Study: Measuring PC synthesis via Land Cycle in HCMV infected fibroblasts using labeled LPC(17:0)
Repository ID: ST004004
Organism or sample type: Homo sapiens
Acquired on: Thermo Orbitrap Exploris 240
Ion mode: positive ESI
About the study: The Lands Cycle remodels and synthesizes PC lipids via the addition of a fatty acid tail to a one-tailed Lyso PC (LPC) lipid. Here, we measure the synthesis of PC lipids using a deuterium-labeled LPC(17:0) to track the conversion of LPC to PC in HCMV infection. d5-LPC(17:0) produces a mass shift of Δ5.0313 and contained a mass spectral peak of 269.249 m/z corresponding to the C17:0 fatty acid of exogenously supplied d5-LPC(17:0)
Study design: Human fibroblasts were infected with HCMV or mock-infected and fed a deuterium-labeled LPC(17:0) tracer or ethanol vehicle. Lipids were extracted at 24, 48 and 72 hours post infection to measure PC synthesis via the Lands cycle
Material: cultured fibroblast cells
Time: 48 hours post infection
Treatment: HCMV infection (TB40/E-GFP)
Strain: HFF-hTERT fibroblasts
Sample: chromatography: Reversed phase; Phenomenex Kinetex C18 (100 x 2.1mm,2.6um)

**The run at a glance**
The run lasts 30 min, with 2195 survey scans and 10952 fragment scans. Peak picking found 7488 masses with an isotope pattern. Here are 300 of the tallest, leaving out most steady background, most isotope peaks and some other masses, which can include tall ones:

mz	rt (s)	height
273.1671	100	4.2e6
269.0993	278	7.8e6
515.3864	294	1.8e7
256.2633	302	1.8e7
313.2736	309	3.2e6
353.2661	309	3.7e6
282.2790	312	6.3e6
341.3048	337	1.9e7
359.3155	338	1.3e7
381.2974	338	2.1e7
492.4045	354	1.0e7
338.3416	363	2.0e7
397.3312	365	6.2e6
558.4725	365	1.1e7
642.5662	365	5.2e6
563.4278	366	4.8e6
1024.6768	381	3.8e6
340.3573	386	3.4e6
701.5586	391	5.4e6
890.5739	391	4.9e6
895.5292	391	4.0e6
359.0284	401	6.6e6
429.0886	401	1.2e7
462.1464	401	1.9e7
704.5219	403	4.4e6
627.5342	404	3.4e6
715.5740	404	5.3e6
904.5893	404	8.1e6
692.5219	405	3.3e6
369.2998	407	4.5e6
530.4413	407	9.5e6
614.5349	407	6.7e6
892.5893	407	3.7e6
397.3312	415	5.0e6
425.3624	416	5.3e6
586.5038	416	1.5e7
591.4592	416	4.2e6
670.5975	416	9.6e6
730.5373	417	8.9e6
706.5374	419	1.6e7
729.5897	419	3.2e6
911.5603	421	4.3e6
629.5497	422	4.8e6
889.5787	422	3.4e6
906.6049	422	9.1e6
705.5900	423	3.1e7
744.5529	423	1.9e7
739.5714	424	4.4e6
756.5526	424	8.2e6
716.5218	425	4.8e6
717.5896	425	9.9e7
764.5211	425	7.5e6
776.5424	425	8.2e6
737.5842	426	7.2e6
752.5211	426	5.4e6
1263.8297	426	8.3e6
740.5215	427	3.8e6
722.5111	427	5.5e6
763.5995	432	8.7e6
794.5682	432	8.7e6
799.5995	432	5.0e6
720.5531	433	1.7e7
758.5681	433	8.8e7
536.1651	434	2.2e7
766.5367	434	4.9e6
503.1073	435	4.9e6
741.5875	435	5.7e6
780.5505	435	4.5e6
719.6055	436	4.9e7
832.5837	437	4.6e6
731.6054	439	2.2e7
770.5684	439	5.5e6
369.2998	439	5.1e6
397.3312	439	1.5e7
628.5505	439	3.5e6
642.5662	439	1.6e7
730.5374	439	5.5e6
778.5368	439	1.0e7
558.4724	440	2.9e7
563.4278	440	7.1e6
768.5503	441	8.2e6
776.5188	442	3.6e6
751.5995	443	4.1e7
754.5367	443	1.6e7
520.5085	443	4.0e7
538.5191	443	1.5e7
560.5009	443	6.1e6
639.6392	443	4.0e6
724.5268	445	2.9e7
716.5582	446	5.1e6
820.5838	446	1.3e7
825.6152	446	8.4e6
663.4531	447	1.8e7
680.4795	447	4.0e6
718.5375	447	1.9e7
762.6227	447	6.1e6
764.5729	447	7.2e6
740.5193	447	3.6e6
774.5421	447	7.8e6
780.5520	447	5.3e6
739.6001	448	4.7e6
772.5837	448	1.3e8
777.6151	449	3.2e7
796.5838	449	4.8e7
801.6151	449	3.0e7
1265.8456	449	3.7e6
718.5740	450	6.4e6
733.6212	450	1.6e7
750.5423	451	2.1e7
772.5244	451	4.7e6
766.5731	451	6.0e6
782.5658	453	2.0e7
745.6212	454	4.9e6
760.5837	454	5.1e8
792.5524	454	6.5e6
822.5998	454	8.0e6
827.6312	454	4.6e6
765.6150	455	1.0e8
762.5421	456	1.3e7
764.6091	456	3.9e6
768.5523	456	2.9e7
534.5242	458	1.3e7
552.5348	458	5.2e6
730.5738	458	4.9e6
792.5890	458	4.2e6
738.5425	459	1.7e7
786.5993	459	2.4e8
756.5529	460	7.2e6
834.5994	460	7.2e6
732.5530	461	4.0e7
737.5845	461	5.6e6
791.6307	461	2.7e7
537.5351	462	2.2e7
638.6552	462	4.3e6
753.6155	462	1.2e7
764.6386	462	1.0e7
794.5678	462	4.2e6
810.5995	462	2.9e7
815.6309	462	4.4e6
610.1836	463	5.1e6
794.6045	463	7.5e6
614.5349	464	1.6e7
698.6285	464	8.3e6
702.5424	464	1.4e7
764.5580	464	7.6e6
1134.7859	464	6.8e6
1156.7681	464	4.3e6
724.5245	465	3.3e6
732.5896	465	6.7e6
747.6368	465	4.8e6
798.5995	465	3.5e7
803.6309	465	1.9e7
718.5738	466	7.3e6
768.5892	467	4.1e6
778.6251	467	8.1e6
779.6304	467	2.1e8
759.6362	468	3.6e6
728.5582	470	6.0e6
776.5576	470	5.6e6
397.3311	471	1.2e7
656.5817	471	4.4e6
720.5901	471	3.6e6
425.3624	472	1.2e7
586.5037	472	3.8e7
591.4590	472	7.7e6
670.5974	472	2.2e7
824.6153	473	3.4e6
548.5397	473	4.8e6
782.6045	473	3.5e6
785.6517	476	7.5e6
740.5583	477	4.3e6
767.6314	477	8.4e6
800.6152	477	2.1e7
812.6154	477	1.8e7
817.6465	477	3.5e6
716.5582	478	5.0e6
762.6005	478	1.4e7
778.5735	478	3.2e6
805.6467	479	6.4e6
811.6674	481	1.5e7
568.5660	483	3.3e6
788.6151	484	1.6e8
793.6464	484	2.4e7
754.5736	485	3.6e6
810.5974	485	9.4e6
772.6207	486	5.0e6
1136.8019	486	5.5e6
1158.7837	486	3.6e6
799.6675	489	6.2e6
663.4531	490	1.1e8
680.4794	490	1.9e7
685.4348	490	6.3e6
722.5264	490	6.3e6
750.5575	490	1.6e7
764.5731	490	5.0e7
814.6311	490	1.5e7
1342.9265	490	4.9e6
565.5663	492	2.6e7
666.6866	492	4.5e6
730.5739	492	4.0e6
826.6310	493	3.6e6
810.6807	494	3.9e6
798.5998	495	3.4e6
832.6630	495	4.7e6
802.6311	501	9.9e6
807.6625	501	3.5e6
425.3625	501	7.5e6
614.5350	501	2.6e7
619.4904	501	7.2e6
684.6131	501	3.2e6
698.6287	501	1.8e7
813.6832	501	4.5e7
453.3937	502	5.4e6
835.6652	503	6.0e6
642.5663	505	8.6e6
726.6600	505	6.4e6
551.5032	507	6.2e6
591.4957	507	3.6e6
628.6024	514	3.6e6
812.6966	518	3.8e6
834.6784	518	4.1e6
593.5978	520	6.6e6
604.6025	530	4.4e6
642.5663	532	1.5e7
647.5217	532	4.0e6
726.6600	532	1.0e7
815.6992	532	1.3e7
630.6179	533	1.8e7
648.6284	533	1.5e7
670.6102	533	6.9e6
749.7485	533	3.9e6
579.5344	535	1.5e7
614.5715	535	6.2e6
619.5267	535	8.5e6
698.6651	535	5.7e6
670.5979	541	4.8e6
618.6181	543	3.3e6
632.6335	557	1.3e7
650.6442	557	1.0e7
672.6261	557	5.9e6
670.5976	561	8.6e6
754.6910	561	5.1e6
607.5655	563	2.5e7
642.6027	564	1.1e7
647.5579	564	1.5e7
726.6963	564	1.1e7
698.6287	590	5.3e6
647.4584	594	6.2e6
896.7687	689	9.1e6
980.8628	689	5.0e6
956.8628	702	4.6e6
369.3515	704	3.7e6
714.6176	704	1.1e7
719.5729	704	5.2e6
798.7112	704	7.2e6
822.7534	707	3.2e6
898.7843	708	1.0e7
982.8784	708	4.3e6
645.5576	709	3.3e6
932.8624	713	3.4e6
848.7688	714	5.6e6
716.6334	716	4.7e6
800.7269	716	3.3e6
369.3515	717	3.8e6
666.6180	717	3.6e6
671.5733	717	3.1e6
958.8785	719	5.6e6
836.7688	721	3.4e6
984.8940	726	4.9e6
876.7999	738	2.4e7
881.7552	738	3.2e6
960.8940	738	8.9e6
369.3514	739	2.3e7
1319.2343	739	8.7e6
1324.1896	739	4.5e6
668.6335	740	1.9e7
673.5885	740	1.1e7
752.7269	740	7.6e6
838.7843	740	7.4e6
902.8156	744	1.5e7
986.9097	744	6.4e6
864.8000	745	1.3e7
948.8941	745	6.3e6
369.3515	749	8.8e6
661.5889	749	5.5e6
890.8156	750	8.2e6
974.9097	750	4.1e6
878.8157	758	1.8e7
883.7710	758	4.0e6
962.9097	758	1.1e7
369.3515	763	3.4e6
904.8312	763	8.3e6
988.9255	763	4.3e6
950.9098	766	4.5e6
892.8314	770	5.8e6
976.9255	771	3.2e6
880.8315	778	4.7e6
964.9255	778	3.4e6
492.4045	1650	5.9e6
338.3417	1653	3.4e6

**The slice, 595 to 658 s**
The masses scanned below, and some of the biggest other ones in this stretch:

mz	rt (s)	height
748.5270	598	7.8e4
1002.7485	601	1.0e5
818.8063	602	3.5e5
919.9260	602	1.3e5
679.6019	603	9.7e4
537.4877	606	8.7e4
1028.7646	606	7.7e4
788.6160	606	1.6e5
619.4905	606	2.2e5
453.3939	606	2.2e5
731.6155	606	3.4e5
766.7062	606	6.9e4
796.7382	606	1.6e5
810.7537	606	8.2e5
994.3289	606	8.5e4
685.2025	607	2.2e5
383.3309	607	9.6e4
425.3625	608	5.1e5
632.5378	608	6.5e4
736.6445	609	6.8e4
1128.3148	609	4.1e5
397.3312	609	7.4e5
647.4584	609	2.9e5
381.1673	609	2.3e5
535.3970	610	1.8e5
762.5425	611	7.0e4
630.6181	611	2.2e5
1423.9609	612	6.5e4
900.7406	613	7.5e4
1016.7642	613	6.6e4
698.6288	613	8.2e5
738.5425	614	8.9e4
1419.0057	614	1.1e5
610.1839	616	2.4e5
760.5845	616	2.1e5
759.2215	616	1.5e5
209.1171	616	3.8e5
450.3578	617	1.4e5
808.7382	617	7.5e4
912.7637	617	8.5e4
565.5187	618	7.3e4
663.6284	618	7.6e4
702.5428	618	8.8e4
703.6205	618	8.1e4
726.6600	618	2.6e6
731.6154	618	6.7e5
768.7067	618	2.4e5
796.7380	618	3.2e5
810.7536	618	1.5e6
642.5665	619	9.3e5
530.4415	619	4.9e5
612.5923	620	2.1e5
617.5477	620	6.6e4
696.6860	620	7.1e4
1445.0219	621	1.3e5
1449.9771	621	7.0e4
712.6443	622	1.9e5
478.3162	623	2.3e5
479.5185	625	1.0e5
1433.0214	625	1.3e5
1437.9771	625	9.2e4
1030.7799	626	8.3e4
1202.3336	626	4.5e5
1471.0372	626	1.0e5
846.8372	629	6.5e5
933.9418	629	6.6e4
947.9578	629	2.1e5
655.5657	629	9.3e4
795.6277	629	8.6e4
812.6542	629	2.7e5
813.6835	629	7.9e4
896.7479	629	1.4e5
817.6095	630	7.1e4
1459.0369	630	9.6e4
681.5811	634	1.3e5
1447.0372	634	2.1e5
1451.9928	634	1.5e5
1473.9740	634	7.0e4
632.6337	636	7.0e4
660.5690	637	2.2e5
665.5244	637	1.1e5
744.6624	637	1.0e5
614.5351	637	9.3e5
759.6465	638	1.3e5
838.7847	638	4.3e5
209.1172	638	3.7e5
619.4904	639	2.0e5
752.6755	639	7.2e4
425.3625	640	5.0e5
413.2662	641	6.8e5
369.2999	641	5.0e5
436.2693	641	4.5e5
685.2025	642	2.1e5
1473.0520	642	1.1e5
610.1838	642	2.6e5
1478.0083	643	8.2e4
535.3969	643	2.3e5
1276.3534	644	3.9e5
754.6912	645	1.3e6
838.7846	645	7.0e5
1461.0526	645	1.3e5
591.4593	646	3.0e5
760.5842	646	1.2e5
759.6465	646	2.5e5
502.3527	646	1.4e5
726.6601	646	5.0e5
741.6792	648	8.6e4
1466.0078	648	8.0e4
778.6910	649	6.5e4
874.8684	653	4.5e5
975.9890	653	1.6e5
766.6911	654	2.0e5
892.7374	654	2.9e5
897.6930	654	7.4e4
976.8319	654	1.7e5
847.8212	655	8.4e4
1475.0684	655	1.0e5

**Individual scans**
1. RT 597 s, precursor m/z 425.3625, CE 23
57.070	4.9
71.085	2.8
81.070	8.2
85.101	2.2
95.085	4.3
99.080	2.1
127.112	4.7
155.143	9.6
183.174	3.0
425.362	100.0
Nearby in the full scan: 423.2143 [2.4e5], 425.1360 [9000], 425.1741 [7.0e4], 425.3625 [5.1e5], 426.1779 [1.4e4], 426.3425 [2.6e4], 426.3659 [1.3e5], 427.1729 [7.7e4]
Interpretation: The ion is C26H49O4+. May be an in-source fragment. Estimated probability 1.00.
Peaks:
- 57.070 = C4H9+
- 71.085 = C5H11+
- 81.070 = C6H9+
- 85.101 = C6H13+
- 95.085 = C7H11+
- 99.080 = C6H11O+
- 127.112 = C8H15O+
- 155.143 = C10H19O+
- 183.174 = C12H23O+
- 425.362 = precursor

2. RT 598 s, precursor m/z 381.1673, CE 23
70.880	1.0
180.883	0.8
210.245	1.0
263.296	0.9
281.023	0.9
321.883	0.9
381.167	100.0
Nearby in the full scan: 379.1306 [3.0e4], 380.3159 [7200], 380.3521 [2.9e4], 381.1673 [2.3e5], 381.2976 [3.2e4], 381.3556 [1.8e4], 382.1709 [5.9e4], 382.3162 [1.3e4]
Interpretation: Ion formula probably C21H26NaO5+. This ion alone may not settle the call.

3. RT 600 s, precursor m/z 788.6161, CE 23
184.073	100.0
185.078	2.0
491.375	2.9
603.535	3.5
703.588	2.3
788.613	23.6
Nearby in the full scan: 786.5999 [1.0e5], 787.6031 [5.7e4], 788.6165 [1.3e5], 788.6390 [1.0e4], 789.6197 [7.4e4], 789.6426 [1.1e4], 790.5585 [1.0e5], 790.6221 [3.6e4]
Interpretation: phosphatidylcholine; PC 36:1; C44H86NO8P; [M+H]+. Sum composition; the individual chains are not resolved.
Peaks:
- 184.073 = C5H15NO4P+
- 788.613 = precursor

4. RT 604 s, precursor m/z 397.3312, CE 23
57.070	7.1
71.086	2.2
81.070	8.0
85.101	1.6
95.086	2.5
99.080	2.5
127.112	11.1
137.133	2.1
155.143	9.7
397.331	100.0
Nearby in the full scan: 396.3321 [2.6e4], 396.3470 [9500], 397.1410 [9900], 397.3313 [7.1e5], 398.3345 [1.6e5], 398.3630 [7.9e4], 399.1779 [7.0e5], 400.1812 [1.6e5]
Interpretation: The ion is C24H45O4+. Estimated probability 0.99. Class: Fatty Acyls. May be an in-source fragment.
Peaks:
- 57.070 = C4H9+
- 71.086 = C5H11+
- 81.070 = C6H9+
- 85.101 = C6H13+
- 95.086 = C7H11+
- 99.080 = C6H11O+
- 127.112 = C8H15O+
- 137.133 = C10H17+
- 155.143 = C10H19O+
- 397.331 = precursor

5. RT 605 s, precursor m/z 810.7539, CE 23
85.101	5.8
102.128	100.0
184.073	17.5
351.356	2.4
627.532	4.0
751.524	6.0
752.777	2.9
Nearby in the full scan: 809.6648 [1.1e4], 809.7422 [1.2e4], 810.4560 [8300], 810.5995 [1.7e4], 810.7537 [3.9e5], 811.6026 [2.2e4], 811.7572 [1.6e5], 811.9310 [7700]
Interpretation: Ion formula probably C50H100NO6+. Estimated probability 0.89.
Peaks:
- 85.101 = C6H13+

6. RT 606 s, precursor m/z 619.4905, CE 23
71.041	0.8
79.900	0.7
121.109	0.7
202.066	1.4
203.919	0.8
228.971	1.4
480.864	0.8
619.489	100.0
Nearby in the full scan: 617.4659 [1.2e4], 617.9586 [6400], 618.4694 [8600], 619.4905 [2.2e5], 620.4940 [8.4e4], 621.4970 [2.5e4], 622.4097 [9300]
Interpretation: The ion is C36H68NaO6+. This ion alone may not settle the call.

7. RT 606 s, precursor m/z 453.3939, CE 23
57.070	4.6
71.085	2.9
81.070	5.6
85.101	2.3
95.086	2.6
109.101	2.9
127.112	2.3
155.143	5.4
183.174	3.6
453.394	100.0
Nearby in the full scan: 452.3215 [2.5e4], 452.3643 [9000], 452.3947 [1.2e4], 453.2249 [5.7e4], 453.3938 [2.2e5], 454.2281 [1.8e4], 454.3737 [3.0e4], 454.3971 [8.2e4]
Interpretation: The ion is C28H53O4+. May be an in-source fragment. Estimated probability 0.94.
Peaks:
- 57.070 = C4H9+
- 71.085 = C5H11+
- 81.070 = C6H9+
- 85.101 = C6H13+
- 95.086 = C7H11+
- 109.101 = C8H13+
- 127.112 = C8H15O+
- 155.143 = C10H19O+
- 183.174 = C12H23O+
- 453.394 = precursor

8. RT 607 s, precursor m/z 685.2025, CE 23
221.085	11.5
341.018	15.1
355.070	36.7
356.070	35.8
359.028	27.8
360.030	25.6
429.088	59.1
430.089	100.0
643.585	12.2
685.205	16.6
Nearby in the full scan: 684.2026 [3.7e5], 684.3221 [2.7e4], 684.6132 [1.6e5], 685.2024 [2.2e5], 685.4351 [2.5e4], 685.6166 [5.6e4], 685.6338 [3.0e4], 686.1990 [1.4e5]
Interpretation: Likely siloxane background ion. Estimated probability 0.95. The spectrum may be mixed.

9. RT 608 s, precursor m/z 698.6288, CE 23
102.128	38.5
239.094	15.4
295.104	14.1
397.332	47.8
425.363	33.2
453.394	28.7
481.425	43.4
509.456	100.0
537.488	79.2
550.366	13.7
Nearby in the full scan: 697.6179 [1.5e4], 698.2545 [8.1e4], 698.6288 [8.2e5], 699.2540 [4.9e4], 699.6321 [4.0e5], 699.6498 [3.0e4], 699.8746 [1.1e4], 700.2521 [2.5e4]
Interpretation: The ion is C42H84NO6+. Estimated probability 0.99.
Peaks:
- 397.332 = C24H45O4+
- 425.363 = C26H49O4+
- 453.394 = C28H53O4+
- 481.425 = C30H57O4+
- 509.456 = C32H61O4+
- 537.488 = C34H65O4+

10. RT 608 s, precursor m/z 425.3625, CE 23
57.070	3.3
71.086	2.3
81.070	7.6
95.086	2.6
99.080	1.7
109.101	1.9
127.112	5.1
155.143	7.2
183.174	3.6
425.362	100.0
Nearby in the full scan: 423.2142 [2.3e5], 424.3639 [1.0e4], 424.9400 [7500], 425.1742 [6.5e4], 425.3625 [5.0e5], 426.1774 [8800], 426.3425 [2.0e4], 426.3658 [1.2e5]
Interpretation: The ion is C26H49O4+. Estimated probability 1.00.
Peaks:
- 57.070 = C4H9+
- 71.086 = C5H11+
- 81.070 = C6H9+
- 95.086 = C7H11+
- 99.080 = C6H11O+
- 109.101 = C8H13+
- 127.112 = C8H15O+
- 155.143 = C10H19O+
- 183.174 = C12H23O+
- 425.362 = precursor

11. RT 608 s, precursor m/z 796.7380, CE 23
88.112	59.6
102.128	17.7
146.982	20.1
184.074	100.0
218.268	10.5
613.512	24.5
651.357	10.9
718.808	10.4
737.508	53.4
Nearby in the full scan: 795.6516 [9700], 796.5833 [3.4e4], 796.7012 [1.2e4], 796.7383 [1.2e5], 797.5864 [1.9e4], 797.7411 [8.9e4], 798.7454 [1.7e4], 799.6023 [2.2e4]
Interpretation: Unknown.

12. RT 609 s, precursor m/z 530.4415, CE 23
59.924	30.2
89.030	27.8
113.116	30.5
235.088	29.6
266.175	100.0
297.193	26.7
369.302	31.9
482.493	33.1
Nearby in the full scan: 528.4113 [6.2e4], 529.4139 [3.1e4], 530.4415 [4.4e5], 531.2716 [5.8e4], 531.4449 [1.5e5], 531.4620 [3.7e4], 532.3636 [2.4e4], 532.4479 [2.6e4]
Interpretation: Ion formula probably C30H60NO6+. This scan alone may not settle the call. Some main peaks are unassigned, so the spectrum may be mixed.

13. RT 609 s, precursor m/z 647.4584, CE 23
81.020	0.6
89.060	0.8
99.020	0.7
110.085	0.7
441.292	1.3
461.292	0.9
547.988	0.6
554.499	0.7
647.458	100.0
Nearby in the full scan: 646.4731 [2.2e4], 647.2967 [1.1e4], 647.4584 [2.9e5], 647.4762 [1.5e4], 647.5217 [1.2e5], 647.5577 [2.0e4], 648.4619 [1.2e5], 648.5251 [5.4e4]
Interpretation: Ion formula probably C42H64O3P+. This scan alone may not settle the call.

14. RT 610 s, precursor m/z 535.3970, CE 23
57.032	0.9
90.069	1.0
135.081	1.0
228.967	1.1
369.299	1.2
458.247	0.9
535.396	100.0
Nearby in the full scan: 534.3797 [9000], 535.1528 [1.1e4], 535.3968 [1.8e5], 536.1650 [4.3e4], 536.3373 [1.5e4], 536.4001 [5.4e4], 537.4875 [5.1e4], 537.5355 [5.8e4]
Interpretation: Ion formula probably C30H56NaO6+. This ion alone may not settle the call.

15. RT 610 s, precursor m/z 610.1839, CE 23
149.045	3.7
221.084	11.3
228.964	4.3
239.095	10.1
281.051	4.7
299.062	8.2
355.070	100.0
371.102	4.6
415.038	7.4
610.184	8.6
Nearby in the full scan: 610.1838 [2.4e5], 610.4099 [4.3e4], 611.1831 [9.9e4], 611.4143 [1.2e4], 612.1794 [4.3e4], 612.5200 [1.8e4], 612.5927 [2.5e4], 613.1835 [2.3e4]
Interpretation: Likely siloxane background ion. Estimated probability 0.95.

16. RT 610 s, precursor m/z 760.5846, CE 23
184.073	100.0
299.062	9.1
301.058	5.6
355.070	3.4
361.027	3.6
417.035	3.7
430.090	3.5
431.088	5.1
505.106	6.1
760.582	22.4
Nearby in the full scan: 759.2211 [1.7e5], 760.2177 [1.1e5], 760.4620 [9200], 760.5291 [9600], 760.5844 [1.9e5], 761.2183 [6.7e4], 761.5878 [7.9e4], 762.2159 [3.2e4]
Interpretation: C42H83NO8P+; most likely C42H82NO8P as [M+H]+. No structure assigned. Estimated probability 0.94.
Peaks:
- 184.073 = C5H15NO4P+
- 760.582 = precursor

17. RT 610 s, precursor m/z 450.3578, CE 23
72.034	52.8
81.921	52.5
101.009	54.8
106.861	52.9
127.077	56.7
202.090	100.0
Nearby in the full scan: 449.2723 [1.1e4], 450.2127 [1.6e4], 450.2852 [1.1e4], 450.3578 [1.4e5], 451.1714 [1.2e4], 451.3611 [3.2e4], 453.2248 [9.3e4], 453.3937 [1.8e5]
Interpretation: Ion formula probably C27H48NO4+. This scan alone may not settle the call. Some main peaks are unassigned, so the spectrum may be mixed.

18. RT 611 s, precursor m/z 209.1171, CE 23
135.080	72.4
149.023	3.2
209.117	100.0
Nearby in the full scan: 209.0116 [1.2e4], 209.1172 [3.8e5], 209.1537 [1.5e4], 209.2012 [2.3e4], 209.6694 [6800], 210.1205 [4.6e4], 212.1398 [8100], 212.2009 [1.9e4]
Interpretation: C12H17O3+; most likely C12H16O3 as [M+H]+. No structure assigned. Estimated probability 0.84.
Peaks:
- 135.080 = C9H11O+ (loss of C3H6O2)
- 209.117 = precursor

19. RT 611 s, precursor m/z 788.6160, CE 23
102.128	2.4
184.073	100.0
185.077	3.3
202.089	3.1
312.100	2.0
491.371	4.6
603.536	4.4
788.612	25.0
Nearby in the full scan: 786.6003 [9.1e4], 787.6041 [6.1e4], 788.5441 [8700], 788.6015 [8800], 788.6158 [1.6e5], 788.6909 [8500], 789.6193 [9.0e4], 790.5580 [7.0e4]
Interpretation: PC 36:1, C44H86NO8P, [M+H]+; phosphatidylcholine by its class-specific fragments.
Peaks:
- 184.073 = C5H15NO4P+
- 603.536 = C39H71O4+
- 788.612 = precursor

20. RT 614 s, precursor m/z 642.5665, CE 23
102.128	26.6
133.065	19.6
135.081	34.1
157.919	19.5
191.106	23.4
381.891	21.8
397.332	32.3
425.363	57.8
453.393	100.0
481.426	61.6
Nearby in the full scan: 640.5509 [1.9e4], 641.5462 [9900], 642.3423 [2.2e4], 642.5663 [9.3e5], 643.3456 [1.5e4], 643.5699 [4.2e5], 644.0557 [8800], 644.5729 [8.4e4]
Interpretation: The ion is C38H76NO6+. Estimated probability 1.00. Class: Glycerolipids.
Peaks:
- 133.065 = C9H9O+
- 135.081 = C9H11O+
- 191.106 = C12H15O2+
- 397.332 = C24H45O4+
- 425.363 = C26H49O4+
- 453.393 = C28H53O4+
- 481.426 = C30H57O4+

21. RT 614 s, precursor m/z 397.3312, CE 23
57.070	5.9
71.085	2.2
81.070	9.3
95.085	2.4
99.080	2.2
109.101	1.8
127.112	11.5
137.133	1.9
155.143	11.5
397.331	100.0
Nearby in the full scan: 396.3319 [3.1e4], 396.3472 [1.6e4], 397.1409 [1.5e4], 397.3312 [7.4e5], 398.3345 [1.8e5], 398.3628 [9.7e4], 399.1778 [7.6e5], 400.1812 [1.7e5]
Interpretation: The ion is C24H45O4+. May be an in-source fragment. Estimated probability 0.99.
Peaks:
- 57.070 = C4H9+
- 71.085 = C5H11+
- 81.070 = C6H9+
- 95.085 = C7H11+
- 99.080 = C6H11O+
- 109.101 = C8H13+
- 127.112 = C8H15O+
- 137.133 = C10H17+
- 155.143 = C10H19O+
- 397.331 = precursor

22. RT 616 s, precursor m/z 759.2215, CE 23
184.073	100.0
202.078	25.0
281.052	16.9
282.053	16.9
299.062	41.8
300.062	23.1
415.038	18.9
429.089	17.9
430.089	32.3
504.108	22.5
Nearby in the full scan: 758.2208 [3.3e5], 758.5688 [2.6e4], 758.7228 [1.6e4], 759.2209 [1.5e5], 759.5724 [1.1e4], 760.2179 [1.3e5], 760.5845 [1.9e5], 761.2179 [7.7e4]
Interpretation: Unassigned.

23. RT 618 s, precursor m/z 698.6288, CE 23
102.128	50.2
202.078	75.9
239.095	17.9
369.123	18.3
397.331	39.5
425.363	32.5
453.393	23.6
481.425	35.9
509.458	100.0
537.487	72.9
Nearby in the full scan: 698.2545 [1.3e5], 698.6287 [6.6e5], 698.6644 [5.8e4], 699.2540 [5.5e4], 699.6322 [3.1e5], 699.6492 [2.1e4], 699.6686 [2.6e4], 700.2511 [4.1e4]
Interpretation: The ion is C42H84NO6+. Estimated probability 0.97.
Peaks:
- 397.331 = C24H45O4+
- 425.363 = C26H49O4+
- 453.393 = C28H53O4+
- 481.425 = C30H57O4+
- 509.458 = C32H61O4+
- 537.487 = C34H65O4+

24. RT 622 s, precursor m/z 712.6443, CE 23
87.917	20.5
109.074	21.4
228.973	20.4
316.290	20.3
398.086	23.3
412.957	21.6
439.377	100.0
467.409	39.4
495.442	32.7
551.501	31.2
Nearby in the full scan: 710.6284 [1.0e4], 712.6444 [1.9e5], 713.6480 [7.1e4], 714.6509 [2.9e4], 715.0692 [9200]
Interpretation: Level 3: TG 40:0 | C43H82O6 | [M+NH4]+.
Peaks:
- 439.377 = C27H51O4+
- 467.409 = C29H55O4+
- 495.442 = C31H59O4+

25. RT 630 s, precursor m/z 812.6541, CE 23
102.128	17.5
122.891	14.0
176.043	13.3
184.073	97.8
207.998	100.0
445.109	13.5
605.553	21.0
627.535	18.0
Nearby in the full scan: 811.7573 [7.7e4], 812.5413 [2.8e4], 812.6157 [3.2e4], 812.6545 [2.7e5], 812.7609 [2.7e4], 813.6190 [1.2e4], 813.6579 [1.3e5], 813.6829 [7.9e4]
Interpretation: Level 4: C47H91NO7P+.
Peaks:
- 102.128 = C6H16N+
- 184.073 = C5H15NO4P+

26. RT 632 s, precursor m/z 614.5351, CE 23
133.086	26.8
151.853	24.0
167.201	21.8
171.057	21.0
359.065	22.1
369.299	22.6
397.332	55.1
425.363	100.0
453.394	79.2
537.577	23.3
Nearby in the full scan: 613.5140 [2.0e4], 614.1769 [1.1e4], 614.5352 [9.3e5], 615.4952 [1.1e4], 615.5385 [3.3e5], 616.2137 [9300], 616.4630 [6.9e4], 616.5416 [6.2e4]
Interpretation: C36H72NO6+; most likely C36H68O6 as [M+NH4]+. No structure assigned. Estimated probability 1.00. Class: Glycerolipids.
Peaks:
- 369.299 = C22H41O4+
- 397.332 = C24H45O4+
- 425.363 = C26H49O4+
- 453.394 = C28H53O4+

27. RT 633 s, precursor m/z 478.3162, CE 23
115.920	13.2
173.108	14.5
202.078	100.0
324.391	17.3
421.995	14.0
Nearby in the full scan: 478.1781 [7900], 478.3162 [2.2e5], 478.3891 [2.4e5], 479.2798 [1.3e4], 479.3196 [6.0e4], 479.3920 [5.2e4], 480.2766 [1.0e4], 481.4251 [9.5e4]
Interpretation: Ion formula probably C27H44NO6+. Estimated probability 0.60. The spectrum may be mixed.
Peaks:
- 202.078 = C16H10+•

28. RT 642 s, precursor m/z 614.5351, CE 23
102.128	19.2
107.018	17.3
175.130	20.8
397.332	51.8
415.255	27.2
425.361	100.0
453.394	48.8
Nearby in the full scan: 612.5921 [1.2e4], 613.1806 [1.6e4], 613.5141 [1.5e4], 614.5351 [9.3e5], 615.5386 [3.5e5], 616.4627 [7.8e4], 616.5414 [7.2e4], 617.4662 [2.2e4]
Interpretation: The ion is C36H72NO6+. Estimated probability 1.00.
Peaks:
- 397.332 = C24H45O4+
- 425.361 = C26H49O4+
- 453.394 = C28H53O4+

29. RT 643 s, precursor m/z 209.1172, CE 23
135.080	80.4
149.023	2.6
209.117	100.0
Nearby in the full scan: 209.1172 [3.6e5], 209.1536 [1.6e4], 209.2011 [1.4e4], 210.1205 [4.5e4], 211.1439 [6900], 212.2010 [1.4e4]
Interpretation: The ion is C12H17O3+. Estimated probability 0.99.
Peaks:
- 135.080 = C9H11O+ (loss of C3H6O2)
- 209.117 = precursor

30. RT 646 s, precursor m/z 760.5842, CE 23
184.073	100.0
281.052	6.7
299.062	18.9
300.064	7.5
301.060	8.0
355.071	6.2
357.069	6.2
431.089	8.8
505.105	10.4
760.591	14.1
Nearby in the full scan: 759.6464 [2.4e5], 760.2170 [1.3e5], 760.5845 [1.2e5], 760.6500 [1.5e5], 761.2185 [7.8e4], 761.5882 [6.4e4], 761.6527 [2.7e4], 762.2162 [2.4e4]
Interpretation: C42H83NO8P+; most likely C42H82NO8P as [M+H]+. No structure assigned. Estimated probability 0.94. Class: Glycerophospholipids.
Peaks:
- 184.073 = C5H15NO4P+
- 760.591 = precursor

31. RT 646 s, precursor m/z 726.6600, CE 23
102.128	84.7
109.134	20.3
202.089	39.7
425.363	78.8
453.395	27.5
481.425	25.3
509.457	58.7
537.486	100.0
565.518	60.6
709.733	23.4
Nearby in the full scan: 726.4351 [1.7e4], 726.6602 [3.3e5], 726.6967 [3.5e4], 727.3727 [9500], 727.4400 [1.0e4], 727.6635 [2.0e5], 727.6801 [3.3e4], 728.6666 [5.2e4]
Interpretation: The ion is C44H88NO6+. Estimated probability 0.99.
Peaks:
- 425.363 = C26H49O4+
- 453.395 = C28H53O4+
- 481.425 = C30H57O4+
- 509.457 = C32H61O4+
- 537.486 = C34H65O4+
- 565.518 = C36H69O4+

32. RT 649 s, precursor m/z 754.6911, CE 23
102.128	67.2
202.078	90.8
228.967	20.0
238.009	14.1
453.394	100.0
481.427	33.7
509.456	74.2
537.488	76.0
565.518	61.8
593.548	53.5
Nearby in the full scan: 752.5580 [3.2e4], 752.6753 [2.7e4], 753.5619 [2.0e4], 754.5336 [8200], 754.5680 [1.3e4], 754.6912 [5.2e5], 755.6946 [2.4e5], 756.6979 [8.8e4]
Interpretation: The ion is C46H92NO6+. Estimated probability 0.99.
Peaks:
- 453.394 = C28H53O4+
- 509.456 = C32H61O4+
- 537.488 = C34H65O4+
- 565.518 = C36H69O4+
- 593.548 = C38H73O4+

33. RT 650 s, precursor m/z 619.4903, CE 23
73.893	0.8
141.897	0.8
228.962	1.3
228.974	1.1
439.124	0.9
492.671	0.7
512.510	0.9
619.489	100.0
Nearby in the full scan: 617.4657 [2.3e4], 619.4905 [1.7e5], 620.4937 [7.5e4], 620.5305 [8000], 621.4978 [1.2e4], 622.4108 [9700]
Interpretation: The ion is C36H68NaO6+. This ion alone may not settle the call.

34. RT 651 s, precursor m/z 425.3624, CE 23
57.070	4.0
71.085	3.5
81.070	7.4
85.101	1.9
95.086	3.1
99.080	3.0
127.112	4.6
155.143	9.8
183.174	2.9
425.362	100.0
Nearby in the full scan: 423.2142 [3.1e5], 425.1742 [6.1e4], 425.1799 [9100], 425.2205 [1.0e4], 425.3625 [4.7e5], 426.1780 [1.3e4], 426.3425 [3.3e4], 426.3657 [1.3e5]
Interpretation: The ion is C26H49O4+. Estimated probability 1.00.
Peaks:
- 57.070 = C4H9+
- 71.085 = C5H11+
- 81.070 = C6H9+
- 85.101 = C6H13+
- 95.086 = C7H11+
- 99.080 = C6H11O+
- 127.112 = C8H15O+
- 155.143 = C10H19O+
- 183.174 = C12H23O+
- 425.362 = precursor

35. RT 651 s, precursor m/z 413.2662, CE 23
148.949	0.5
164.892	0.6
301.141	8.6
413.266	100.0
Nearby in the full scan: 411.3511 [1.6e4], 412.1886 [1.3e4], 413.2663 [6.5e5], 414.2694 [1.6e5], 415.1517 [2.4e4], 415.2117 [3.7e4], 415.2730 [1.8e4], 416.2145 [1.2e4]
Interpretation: The ion is C24H38NaO4+. Estimated probability 0.95.
Candidates for C24H38O4 [M+Na]+, with the chance of each:
- Dioctyl Phthalate, CCCCCCCCOC(=O)c1ccccc1C(=O)OCCCCCCCC, p=0.37
- Diisooctyl phthalate, CC(C)CCCCCOC(=O)c1ccccc1C(=O)OCCCCCC(C)C, p=0.11
- something else, p=0.52
Peaks:
- 301.141 = C16H22NaO4+
- 413.266 = precursor

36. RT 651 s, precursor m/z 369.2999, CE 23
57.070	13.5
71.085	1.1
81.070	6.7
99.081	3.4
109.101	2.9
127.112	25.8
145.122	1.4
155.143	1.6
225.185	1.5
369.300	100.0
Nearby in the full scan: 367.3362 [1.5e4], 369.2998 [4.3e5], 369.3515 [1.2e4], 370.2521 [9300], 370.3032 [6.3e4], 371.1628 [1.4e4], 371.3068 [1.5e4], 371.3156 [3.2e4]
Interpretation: The ion is C22H41O4+. May be an in-source fragment. Estimated probability 1.00.
Peaks:
- 57.070 = C4H9+
- 71.085 = C5H11+
- 81.070 = C6H9+
- 99.081 = C6H11O+
- 109.101 = C8H13+
- 127.112 = C8H15O+
- 145.122 = C8H17O2+
- 155.143 = C10H19O+
- 225.185 = C14H25O2+
- 369.300 = precursor

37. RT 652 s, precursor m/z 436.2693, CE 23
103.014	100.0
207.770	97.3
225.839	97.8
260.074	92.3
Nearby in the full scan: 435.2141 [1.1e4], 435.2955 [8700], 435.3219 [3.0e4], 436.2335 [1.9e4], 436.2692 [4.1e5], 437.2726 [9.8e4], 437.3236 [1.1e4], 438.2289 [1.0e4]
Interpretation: Ion formula probably C24H38NO6+. This scan alone may not settle the call. Some main peaks are unassigned, so the spectrum may be mixed.

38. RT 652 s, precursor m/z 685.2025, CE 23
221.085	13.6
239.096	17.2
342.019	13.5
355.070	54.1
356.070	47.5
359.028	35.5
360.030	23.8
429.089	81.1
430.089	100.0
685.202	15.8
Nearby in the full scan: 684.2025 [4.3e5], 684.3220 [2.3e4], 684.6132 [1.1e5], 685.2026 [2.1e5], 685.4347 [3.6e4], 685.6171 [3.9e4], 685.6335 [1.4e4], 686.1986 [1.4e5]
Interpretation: Likely siloxane background ion. Estimated probability 0.95. The spectrum may be mixed.

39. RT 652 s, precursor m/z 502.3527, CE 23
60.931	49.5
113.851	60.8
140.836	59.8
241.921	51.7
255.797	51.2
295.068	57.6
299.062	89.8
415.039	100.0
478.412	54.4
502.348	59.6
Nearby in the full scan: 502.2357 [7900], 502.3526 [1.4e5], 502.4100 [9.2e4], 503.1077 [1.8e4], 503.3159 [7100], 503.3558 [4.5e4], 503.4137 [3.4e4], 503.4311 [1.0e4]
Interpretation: Likely siloxane background ion. This scan alone may not settle the call. Estimated probability 0.93.

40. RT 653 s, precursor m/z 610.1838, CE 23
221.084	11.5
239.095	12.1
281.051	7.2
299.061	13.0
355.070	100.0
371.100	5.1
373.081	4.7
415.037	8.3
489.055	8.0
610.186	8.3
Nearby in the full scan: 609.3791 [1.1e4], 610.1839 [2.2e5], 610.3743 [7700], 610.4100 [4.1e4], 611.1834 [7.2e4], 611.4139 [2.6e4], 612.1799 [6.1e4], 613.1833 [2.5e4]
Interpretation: Likely siloxane background ion. Estimated probability 0.95.

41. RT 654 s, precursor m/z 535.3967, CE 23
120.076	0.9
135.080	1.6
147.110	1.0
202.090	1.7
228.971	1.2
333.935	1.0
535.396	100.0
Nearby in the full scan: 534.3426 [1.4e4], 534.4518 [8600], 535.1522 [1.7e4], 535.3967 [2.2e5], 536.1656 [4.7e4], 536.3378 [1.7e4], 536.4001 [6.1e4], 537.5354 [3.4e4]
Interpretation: Ion formula probably C30H56NaO6+. This ion alone may not settle the call.

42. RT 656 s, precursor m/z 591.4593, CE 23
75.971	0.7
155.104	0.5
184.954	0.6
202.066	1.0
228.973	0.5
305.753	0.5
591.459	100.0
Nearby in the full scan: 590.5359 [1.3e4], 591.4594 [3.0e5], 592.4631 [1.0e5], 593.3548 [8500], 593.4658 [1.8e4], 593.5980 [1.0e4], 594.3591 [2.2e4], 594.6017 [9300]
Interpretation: The ion is C34H64NaO6+. This ion alone may not settle the call.

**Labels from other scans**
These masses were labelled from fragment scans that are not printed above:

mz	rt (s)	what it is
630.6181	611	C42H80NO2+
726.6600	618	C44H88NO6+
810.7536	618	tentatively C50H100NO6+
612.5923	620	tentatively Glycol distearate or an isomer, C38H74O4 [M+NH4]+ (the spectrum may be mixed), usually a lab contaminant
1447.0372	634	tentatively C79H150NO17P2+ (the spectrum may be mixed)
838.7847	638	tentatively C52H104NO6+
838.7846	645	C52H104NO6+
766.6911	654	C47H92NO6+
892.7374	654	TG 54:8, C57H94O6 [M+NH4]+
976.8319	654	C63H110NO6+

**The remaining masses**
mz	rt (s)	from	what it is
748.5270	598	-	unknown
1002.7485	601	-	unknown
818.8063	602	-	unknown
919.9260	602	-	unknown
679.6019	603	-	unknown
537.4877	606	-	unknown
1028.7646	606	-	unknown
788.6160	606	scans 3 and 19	PC 36:1, C44H86NO8P [M+H]+
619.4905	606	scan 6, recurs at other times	probably C36H68NaO6+ (perhaps background, or a peak's tail)
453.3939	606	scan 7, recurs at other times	C28H53O4+ (perhaps background, or a peak's tail)
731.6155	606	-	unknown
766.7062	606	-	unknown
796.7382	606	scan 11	unknown
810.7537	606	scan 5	tentatively C50H100NO6+
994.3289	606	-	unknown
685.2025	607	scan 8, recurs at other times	probably a siloxane background ion (perhaps background, or a peak's tail)
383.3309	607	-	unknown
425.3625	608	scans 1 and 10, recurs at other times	C26H49O4+ (perhaps background, or a peak's tail)
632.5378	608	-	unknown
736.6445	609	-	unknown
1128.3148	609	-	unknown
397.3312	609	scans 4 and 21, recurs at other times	C24H45O4+ (perhaps background, or a peak's tail)
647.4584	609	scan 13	tentatively C42H64O3P+
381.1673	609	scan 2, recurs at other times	tentatively C21H26NaO5+ (perhaps background, or a peak's tail)
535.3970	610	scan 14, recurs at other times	tentatively C30H56NaO6+ (perhaps background, or a peak's tail)
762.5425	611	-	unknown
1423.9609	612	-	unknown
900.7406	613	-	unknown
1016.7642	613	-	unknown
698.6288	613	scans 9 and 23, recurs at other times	C42H84NO6+ (perhaps background, or a peak's tail)
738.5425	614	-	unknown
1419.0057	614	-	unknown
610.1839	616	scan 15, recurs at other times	probably a siloxane background ion (perhaps background, or a peak's tail)
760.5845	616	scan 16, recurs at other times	probably C42H82NO8P [M+H]+ (perhaps background, or a peak's tail)
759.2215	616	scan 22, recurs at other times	unknown (perhaps background, or a peak's tail)
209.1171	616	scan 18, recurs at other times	probably C12H16O3 [M+H]+ (perhaps background, or a peak's tail)
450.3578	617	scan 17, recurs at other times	tentatively C27H48NO4+ (the spectrum may be mixed) (perhaps background, or a peak's tail)
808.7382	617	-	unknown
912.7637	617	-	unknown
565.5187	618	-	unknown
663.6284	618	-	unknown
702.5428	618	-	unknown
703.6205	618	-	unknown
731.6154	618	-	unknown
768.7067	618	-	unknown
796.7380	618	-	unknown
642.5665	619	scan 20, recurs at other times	C38H76NO6+ (perhaps background, or a peak's tail)
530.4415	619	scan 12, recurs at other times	tentatively C30H60NO6+ (the spectrum may be mixed) (perhaps background, or a peak's tail)
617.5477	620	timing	probably [M+Na]+ of the molecule that gives 612.5923 (tentatively Glycol distearate or an isomer), usually a lab contaminant
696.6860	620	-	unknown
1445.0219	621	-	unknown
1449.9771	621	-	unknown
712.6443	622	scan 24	TG 40:0, C43H82O6 [M+NH4]+
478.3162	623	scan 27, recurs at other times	tentatively C27H44NO6+ (the spectrum may be mixed) (perhaps background, or a peak's tail)
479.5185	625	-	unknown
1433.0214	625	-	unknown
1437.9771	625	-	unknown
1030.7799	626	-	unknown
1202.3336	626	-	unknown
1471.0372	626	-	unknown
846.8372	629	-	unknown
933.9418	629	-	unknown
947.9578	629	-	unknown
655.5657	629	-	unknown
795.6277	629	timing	probably [M+H]+ of the molecule that gives 812.6542 (C47H87O7P)
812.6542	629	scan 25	C47H91NO7P+, which with 795.6277 and 817.6095 fits [M+NH4]+ of C47H87O7P
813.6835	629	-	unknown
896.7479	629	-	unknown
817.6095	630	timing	probably [M+Na]+ of the molecule that gives 812.6542 (C47H87O7P)
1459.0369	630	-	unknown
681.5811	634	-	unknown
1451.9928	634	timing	probably [M+Na]+ of the molecule that gives 1447.0372 (tentatively C79H146O17P2)
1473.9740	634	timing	probably [M+2Na-H]+ of the molecule that gives 1447.0372 (tentatively C79H146O17P2)
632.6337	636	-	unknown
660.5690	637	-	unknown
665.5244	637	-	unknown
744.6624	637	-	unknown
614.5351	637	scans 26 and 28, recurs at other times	probably C36H68O6 [M+NH4]+ (perhaps background, or a peak's tail)
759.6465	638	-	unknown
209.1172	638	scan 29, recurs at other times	C12H17O3+ (perhaps background, or a peak's tail)
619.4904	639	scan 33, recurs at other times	probably C36H68NaO6+ (perhaps background, or a peak's tail)
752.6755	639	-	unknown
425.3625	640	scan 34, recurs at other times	C26H49O4+ (perhaps background, or a peak's tail)
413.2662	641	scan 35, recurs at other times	C24H38NaO4+ (perhaps background, or a peak's tail)
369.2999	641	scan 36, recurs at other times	C22H41O4+ (perhaps background, or a peak's tail)
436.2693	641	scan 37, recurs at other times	tentatively C24H38NO6+ (the spectrum may be mixed) (perhaps background, or a peak's tail)
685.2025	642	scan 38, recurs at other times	probably a siloxane background ion (perhaps background, or a peak's tail)
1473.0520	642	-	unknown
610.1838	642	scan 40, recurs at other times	probably a siloxane background ion (perhaps background, or a peak's tail)
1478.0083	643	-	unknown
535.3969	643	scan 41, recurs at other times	tentatively C30H56NaO6+ (perhaps background, or a peak's tail)
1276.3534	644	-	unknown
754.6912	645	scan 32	C46H92NO6+
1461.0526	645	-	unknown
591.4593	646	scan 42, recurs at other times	probably C34H64NaO6+ (perhaps background, or a peak's tail)
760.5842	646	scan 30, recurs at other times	probably C42H82NO8P [M+H]+ (perhaps background, or a peak's tail)
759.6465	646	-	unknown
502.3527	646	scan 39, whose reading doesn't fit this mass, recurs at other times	unknown (perhaps background, or a peak's tail)
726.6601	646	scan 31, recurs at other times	C44H88NO6+ (perhaps background, or a peak's tail)
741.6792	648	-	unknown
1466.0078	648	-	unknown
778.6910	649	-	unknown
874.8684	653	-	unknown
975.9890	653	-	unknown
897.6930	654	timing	probably [M+Na]+ of the molecule that gives 892.7374 (TG 54:8)
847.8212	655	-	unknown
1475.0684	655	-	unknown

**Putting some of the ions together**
- At 620 s, 2 masses probably come from one molecule, tentatively Glycol distearate or an isomer (C38H74O4), usually a lab contaminant: 612.5923 [M+NH4]+ and 617.5477 [M+Na]+.
- At 629 s, 3 masses probably come from one molecule, C47H87O7P: 812.6542 [M+NH4]+, 795.6277 [M+H]+ and 817.6095 [M+Na]+.
- At 634 s, 3 masses probably come from one molecule, C79H146O17P2: 1447.0372 [M+NH4]+, 1451.9928 [M+Na]+ and 1473.9740 [M+2Na-H]+.
- At 654 s, 2 masses probably come from one molecule, TG 54:8 (C57H94O6): 892.7374 [M+NH4]+ and 897.6930 [M+Na]+.